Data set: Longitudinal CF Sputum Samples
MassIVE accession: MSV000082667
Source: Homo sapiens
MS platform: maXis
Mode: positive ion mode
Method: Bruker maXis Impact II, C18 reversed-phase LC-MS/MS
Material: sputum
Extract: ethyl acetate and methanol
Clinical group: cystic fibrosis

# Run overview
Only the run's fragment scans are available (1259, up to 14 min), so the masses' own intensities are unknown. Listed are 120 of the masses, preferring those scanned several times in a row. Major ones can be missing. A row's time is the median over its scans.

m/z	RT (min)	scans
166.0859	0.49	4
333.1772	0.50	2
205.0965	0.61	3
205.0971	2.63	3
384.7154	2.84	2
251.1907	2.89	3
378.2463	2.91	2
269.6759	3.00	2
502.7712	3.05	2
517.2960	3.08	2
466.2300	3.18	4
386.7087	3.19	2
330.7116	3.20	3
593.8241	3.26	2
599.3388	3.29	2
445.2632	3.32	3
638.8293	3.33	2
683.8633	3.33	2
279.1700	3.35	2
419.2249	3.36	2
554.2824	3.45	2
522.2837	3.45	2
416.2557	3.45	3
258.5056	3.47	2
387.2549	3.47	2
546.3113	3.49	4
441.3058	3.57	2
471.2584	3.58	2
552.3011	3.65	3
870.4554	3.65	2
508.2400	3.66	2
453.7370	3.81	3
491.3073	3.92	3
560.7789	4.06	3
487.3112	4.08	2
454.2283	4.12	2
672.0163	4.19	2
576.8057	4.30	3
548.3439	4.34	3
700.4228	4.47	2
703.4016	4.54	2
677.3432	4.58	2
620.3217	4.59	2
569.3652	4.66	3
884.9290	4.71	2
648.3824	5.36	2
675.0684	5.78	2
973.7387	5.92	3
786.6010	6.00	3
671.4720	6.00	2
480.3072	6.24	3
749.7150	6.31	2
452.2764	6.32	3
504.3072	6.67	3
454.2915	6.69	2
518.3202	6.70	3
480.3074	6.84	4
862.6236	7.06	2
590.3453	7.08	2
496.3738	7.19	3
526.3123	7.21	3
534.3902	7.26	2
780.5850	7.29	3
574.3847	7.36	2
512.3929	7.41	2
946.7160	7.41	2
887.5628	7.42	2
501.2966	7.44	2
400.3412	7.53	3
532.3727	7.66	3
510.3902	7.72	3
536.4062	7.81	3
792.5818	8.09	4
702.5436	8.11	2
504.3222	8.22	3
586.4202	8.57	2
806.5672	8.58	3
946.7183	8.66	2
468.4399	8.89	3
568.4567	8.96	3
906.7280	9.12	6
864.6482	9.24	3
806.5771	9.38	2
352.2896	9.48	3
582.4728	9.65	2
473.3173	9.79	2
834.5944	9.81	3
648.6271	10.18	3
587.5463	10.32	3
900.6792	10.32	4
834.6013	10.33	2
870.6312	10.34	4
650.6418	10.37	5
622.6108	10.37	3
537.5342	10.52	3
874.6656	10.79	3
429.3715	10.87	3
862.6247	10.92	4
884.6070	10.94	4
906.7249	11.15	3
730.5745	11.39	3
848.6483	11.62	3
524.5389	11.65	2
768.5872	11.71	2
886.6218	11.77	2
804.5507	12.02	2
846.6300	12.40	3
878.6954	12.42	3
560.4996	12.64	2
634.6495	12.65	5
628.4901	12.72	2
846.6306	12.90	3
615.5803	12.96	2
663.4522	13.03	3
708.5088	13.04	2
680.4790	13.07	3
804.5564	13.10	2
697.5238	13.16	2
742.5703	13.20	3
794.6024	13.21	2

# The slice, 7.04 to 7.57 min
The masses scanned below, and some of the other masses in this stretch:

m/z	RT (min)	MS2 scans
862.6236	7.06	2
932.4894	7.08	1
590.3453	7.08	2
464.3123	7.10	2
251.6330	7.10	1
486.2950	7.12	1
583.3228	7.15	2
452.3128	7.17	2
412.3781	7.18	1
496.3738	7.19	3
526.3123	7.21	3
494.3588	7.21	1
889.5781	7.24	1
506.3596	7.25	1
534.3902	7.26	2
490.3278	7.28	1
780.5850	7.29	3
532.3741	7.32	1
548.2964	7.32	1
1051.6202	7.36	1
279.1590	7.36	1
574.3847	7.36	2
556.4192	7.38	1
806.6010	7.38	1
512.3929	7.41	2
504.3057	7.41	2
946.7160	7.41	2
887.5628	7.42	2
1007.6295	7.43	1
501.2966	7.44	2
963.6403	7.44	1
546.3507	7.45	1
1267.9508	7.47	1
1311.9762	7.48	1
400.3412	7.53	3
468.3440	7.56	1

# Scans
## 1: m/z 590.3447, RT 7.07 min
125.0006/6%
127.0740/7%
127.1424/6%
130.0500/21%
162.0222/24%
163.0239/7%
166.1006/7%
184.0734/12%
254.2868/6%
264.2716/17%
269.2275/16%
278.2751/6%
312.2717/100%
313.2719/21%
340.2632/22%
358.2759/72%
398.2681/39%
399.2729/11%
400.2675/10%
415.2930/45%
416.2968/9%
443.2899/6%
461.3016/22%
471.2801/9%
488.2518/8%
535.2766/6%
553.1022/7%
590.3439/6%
C28H52N3O8S+; most likely C28H51N3O8S as [M+H]+. No structure assigned.
Peaks:
590.3439 precursor
443.2899 C26H39N2O4+
358.2759 C20H40NO2S+
312.2717 C19H38NS+
269.2275 C20H29+
166.1006 C5H16N3OS+
162.0222 C5H8NO3S+
130.0500 C5H8NO3+

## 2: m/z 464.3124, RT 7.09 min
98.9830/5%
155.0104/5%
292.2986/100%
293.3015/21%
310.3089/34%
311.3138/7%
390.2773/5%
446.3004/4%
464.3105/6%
LPE O-18:2, C23H46NO6P, [M+H]+ (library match). Compound class: ether lysophosphatidylethanolamine.
Peaks:
464.3105 precursor
446.3004 C23H45NO5P+ loss of H2O
390.2773 C20H41NO4P+ loss of C3H6O2
310.3089 C20H40NO+ loss of C3H7O5P
292.2986 C20H38N+ loss of C3H9O6P
155.0104 C3H8O5P+

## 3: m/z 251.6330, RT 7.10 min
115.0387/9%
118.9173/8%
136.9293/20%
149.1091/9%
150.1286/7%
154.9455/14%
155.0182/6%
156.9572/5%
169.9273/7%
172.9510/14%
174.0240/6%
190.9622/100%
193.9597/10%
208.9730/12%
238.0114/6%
Likely inorganic or metal-containing ion. A better scan would help confirm this.

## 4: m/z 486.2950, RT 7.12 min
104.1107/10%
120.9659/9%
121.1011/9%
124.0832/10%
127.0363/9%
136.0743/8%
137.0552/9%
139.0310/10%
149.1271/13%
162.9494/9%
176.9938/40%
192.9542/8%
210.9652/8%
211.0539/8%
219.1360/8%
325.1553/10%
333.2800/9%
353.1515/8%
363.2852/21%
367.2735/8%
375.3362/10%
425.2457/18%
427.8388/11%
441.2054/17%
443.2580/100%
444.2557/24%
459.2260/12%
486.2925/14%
Appears at about the same time as scan 2, and the two masses fit one molecule, C23H46NO6P, as [M+H]+ there and [M+Na]+ here. So this ion is probably C23H46NNaO6P+.

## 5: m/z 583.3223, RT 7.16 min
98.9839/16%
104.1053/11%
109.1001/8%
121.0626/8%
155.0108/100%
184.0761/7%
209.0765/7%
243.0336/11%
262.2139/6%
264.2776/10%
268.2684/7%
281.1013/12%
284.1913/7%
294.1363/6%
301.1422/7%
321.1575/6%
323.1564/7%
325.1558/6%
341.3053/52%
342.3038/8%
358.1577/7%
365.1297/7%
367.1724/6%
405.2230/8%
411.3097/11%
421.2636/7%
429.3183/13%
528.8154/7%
Ion formula probably C27H52O11P+. A better scan would help confirm this.
Peaks:
429.3183 C24H45O6+ loss of C3H7O5P
411.3097 C24H43O5+ loss of C3H9O6P
405.2230 C16H38O9P+ loss of C11H14O2
341.3053 C21H41O3+
281.1013 C14H17O6+
155.0108 C3H8O5P+
109.1001 C8H13+
98.9839 H4O4P+

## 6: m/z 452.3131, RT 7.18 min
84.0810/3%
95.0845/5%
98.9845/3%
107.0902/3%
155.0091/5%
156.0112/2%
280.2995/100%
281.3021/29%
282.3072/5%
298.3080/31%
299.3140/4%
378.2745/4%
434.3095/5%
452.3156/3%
A weak lead: LPE O-17:1, C22H46NO6P, [M+H]+. A better scan would help confirm this.
Peaks:
452.3156 precursor
280.2995 C19H38N+ loss of C3H9O6P
95.0845 C7H11+

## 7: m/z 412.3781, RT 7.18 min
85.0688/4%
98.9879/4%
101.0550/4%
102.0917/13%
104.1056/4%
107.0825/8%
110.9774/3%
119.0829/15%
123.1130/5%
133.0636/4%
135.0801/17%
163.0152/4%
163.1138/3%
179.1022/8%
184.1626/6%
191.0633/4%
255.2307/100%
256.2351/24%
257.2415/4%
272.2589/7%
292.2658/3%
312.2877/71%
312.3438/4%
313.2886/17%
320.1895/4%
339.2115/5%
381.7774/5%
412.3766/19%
Ion formula probably C25H50NO3+. A better scan would help confirm this.
Peaks:
412.3766 precursor
312.2877 C19H38NO2+ loss of C6H12O
272.2589 C16H34NO2+ loss of C9H16O
255.2307 C16H31O2+ loss of C9H19NO
135.0801 C9H11O+
102.0917 C5H12NO+

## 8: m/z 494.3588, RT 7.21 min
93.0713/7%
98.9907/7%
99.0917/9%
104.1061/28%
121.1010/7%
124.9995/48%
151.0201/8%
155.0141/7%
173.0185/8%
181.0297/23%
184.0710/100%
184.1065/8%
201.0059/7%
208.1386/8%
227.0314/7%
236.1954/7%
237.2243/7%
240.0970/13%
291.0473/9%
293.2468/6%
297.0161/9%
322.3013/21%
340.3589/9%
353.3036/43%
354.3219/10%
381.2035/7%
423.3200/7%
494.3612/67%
Composition C25H53NO6P+; not identified further.

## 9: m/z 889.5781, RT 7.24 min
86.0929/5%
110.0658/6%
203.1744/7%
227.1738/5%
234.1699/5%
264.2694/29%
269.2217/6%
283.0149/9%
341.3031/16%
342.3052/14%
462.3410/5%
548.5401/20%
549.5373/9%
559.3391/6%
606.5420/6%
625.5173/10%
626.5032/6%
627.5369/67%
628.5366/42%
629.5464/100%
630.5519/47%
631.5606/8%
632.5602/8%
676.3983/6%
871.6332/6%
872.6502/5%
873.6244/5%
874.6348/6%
Likely the lipid PI 38:3 (C47H85O13P, [M+H]+).
Peaks:
629.5464 C41H73O4+
627.5369 C41H71O4+
559.3391 C29H52O8P+
549.5373 C40H69+
341.3031 C21H41O3+
283.0149 C15H8O4P+

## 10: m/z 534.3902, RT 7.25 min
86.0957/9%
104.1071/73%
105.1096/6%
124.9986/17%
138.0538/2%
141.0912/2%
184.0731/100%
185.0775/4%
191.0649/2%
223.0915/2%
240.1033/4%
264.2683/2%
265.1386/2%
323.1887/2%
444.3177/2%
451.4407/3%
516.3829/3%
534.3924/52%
C28H57NO6P+; most likely C28H56NO6P as [M+H]+. No structure assigned.
Peaks:
534.3924 precursor
104.1071 C5H14NO+
86.0957 C5H12N+

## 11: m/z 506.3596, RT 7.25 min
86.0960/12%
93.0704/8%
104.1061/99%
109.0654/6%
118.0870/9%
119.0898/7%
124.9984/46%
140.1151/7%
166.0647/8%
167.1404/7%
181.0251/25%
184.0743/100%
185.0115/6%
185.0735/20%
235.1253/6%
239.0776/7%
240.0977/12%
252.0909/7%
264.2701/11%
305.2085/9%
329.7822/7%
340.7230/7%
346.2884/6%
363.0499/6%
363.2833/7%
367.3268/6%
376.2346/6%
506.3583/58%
Composition C26H53NO6P+; not identified further. A better scan would help confirm this.

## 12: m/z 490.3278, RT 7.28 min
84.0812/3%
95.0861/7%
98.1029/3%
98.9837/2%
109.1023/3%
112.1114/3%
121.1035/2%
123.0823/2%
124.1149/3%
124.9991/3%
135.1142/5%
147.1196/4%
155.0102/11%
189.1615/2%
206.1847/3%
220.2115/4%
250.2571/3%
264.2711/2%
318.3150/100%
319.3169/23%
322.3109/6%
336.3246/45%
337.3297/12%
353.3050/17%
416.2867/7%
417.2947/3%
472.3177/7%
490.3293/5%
C25H49NO6P+; most likely C25H48NO6P as [M+H]+. No structure assigned. Likely class: Glycerophospholipids.
Structure candidates for C25H48NO6P [M+H]+, most likely first:
CCC=CCC=CCC=CCCCCCCCCCCNCCOP(=O)(O)OCC(O)CO (in silico): 6%
CCCCCCCCC=CCCCCCCCCC#COCC(O)COP(=O)(O)OCCN: 4%
none of these: 90%
Peaks:
490.3293 precursor
472.3177 C25H47NO5P+ loss of H2O
353.3050 C22H41O3+ loss of C3H8NO3P
336.3246 C22H42NO+ loss of C3H7O5P
322.3109 C21H40NO+ loss of C4H9O5P
318.3150 C22H40N+ loss of C3H9O6P
155.0102 C3H8O5P+
95.0861 C7H11+

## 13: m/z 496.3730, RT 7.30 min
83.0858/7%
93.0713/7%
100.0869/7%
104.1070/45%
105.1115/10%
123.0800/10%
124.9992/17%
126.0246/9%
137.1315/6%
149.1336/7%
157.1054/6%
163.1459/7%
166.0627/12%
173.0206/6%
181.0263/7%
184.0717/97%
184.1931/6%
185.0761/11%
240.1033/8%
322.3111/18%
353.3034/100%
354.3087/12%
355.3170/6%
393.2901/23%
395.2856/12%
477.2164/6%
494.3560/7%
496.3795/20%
A weak lead: LPC O-17:0, C25H54NO6P, [M+H]+. A better scan would help confirm this.
Peaks:
496.3795 precursor
353.3034 C22H41O3+
181.0263 C5H10O5P+
173.0206 C3H10O6P+
166.0627 C5H13NO3P+
137.1315 C10H17+
124.9992 C2H6O4P+
123.0800 C8H11O+
104.1070 C5H14NO+
83.0858 C6H11+

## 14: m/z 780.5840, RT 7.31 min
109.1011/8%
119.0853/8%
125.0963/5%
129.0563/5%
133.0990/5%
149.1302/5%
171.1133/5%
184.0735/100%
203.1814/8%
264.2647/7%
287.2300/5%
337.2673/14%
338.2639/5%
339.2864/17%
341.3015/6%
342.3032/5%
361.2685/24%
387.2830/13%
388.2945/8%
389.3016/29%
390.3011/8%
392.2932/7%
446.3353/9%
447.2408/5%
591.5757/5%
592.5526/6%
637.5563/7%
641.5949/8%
Composition C45H83NO7P+; not identified further. Likely class: Glycerophospholipids. A better scan would help confirm this.
Peaks:
637.5563 C43H73O3+
390.3011 C24H40NO3+
125.0963 C8H13O+
119.0853 C9H11+
109.1011 C8H13+

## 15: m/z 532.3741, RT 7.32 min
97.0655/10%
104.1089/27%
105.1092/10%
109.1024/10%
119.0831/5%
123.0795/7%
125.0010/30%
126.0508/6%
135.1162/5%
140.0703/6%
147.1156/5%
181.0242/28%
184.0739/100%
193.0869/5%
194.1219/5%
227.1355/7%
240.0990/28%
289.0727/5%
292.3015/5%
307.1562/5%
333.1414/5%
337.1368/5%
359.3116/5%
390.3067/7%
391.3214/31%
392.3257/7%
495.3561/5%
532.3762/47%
Ion formula probably C28H55NO6P+.
Peaks:
532.3762 precursor
391.3214 C25H43O3+
240.0990 C8H19NO5P+
140.0703 C7H10NO2+
135.1162 C10H15+
123.0795 C8H11O+
97.0655 C6H9O+

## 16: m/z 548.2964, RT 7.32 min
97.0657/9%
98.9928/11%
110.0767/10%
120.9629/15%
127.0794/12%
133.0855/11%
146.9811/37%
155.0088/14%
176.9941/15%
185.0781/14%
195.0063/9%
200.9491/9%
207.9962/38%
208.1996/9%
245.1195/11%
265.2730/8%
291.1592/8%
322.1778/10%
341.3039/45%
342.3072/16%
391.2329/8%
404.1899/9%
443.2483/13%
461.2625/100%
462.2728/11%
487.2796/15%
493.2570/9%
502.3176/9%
Likely the lipid LPS 18:0 (C24H48NO9P, [M+Na]+).
Peaks:
493.2570 C23H42O9P+
487.2796 C23H45NaO7P+ loss of CH3NO2
461.2625 C21H43NaO7P+ loss of C3H5NO2
341.3039 C21H41O3+
322.1778 C14H29NO5P+
291.1592 C17H23O4+
245.1195 C18H15N+•
185.0781 C7H14NaO4+
146.9811 C2H5NaO4P+
133.0855 C6H13O3+

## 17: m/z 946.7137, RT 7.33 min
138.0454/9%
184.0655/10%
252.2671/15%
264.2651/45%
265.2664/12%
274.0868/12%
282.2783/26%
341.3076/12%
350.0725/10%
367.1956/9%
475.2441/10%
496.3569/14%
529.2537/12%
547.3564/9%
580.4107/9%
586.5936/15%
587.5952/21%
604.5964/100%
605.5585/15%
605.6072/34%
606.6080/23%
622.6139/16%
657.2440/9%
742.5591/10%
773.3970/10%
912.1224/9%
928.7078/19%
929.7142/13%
Ion formula probably C52H100NO13+.

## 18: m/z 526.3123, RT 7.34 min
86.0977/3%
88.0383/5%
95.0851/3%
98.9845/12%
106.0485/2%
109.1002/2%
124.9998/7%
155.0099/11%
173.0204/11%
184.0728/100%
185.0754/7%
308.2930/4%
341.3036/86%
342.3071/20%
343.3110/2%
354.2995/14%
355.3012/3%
A weak lead: LPS 18:0, C24H48NO9P, [M+H]+.
Peaks:
354.2995 C21H40NO3+ loss of C3H9O6P
341.3036 C21H41O3+ loss of C3H8NO6P
173.0204 C3H10O6P+
155.0099 C3H8O5P+
124.9998 C2H6O4P+
98.9845 H4O4P+
88.0383 C3H6NO2+

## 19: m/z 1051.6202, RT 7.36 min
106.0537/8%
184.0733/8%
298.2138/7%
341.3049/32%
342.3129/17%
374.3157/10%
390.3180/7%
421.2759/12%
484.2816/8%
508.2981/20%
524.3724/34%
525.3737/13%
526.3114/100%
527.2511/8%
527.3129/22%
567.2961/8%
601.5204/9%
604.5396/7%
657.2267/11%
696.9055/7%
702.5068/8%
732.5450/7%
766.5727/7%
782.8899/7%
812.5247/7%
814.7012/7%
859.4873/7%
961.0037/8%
Appears at about the same time as scan 16, and together they fit one molecule, C24H48NO9P, as [M+Na]+ there and [2M+H]+ here. That would make the ion C48H97N2O18P2+.

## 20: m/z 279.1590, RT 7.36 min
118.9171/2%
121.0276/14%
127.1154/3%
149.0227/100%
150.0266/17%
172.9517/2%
C16H23O4+; most likely C16H22O4 as [M+H]+. No structure assigned. Likely class: Benzene and substituted derivatives.
Peaks:
149.0227 C8H5O3+ loss of C8H18O
121.0276 C7H5O2+ loss of C9H18O2

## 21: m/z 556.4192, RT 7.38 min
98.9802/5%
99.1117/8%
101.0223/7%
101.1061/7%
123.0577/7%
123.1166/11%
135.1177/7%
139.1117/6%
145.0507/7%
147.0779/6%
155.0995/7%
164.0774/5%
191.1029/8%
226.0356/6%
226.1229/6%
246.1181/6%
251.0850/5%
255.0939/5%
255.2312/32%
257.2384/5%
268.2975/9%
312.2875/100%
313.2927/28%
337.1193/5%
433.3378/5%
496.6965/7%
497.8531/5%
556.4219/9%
Ion formula probably C31H58NO7+. A better scan would help confirm this.

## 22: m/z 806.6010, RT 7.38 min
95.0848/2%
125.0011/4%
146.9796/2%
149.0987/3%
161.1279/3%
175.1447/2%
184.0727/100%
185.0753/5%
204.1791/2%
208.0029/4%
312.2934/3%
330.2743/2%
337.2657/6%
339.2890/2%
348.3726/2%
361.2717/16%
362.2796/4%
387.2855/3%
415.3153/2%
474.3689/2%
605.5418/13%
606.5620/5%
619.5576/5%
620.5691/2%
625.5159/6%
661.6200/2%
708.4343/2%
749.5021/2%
Ion formula probably C47H85NO7P+.
Peaks:
606.5620 C42H72NO+
361.2717 C23H37O3+

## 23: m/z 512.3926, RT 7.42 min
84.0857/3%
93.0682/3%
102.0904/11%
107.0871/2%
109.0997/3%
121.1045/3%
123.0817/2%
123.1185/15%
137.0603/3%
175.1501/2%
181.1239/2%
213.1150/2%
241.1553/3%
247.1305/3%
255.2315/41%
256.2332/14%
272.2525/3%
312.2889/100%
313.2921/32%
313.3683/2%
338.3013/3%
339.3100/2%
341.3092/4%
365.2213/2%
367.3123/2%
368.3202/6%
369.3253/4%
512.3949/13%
Ion formula probably C29H54NO6+. A better scan would help confirm this.
Peaks:
512.3949 precursor
312.2889 C19H38NO2+
255.2315 C16H31O2+
102.0904 C5H12NO+

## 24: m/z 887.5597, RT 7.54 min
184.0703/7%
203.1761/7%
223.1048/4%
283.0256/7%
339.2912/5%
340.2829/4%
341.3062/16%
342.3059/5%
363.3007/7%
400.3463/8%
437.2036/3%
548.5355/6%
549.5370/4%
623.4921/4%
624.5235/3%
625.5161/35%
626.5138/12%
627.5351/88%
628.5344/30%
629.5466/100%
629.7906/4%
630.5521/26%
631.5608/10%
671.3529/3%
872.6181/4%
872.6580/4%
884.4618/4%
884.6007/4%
Likely the lipid PI 38:4 (C47H83O13P, [M+H]+).
Peaks:
629.5466 C41H73O4+
627.5351 C41H71O4+
549.5370 C40H69+
363.3007 C20H44O3P+
341.3062 C21H41O3+

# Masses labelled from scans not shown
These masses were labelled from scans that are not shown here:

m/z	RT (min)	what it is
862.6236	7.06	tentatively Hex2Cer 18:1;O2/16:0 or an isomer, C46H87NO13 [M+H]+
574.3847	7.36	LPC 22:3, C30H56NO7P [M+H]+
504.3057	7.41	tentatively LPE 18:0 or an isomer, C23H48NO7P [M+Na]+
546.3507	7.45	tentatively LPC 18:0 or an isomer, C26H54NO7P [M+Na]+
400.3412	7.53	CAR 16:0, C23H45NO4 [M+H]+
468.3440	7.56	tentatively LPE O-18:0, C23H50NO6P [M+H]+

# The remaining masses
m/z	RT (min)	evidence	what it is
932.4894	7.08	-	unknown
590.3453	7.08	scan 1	probably C28H51N3O8S [M+H]+
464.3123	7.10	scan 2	putatively LPE O-18:2, C23H46NO6P [M+H]+
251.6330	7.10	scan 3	probably an inorganic or metal-containing ion
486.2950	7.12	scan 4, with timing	probably [M+Na]+ of the molecule that gives 464.3123 (putatively LPE O-18:2)
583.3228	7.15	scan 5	tentatively C27H52O11P+
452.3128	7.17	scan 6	tentatively LPE O-17:1, C22H46NO6P [M+H]+
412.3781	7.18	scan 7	tentatively C25H50NO3+
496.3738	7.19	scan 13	tentatively LPC O-17:0, C25H54NO6P [M+H]+
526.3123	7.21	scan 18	tentatively LPS 18:0, C24H48NO9P [M+H]+
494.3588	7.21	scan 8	probably C25H53NO6P+
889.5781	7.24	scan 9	likely PI 38:3, C47H85O13P [M+H]+
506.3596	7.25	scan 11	probably C26H53NO6P+
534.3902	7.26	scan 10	probably C28H56NO6P [M+H]+
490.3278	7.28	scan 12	probably C25H48NO6P [M+H]+
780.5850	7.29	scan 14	probably C45H83NO7P+
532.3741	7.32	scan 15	tentatively C28H55NO6P+
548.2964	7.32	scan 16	likely LPS 18:0, C24H48NO9P [M+Na]+
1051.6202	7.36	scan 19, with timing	probably [2M+H]+ of the molecule that gives 548.2964 (likely LPS 18:0)
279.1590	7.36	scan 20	probably C16H22O4 [M+H]+
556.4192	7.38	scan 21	tentatively C31H58NO7+
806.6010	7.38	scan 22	tentatively C47H85NO7P+
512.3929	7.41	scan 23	tentatively C29H54NO6+
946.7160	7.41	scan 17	tentatively C52H100NO13+
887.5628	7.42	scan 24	likely PI 38:4, C47H83O13P [M+H]+
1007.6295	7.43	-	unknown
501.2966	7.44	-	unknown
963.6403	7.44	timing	probably [2M+H]+ of the molecule that gives 504.3057 (tentatively LPE 18:0 or an isomer)
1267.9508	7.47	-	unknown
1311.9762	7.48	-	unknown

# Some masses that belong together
- At 7.10 min, 2 masses probably come from one molecule, putatively LPE O-18:2 (C23H46NO6P): 464.3123 [M+H]+ and 486.2950 [M+Na]+.
- At 7.32 min, 2 masses probably come from one molecule, likely LPS 18:0 (C24H48NO9P): 548.2964 [M+Na]+ and 1051.6202 [2M+H]+.
- At 7.41 min, 2 masses probably come from one molecule, tentatively LPE 18:0 or an isomer (C23H48NO7P): 504.3057 [M+Na]+ and 963.6403 [2M+H]+.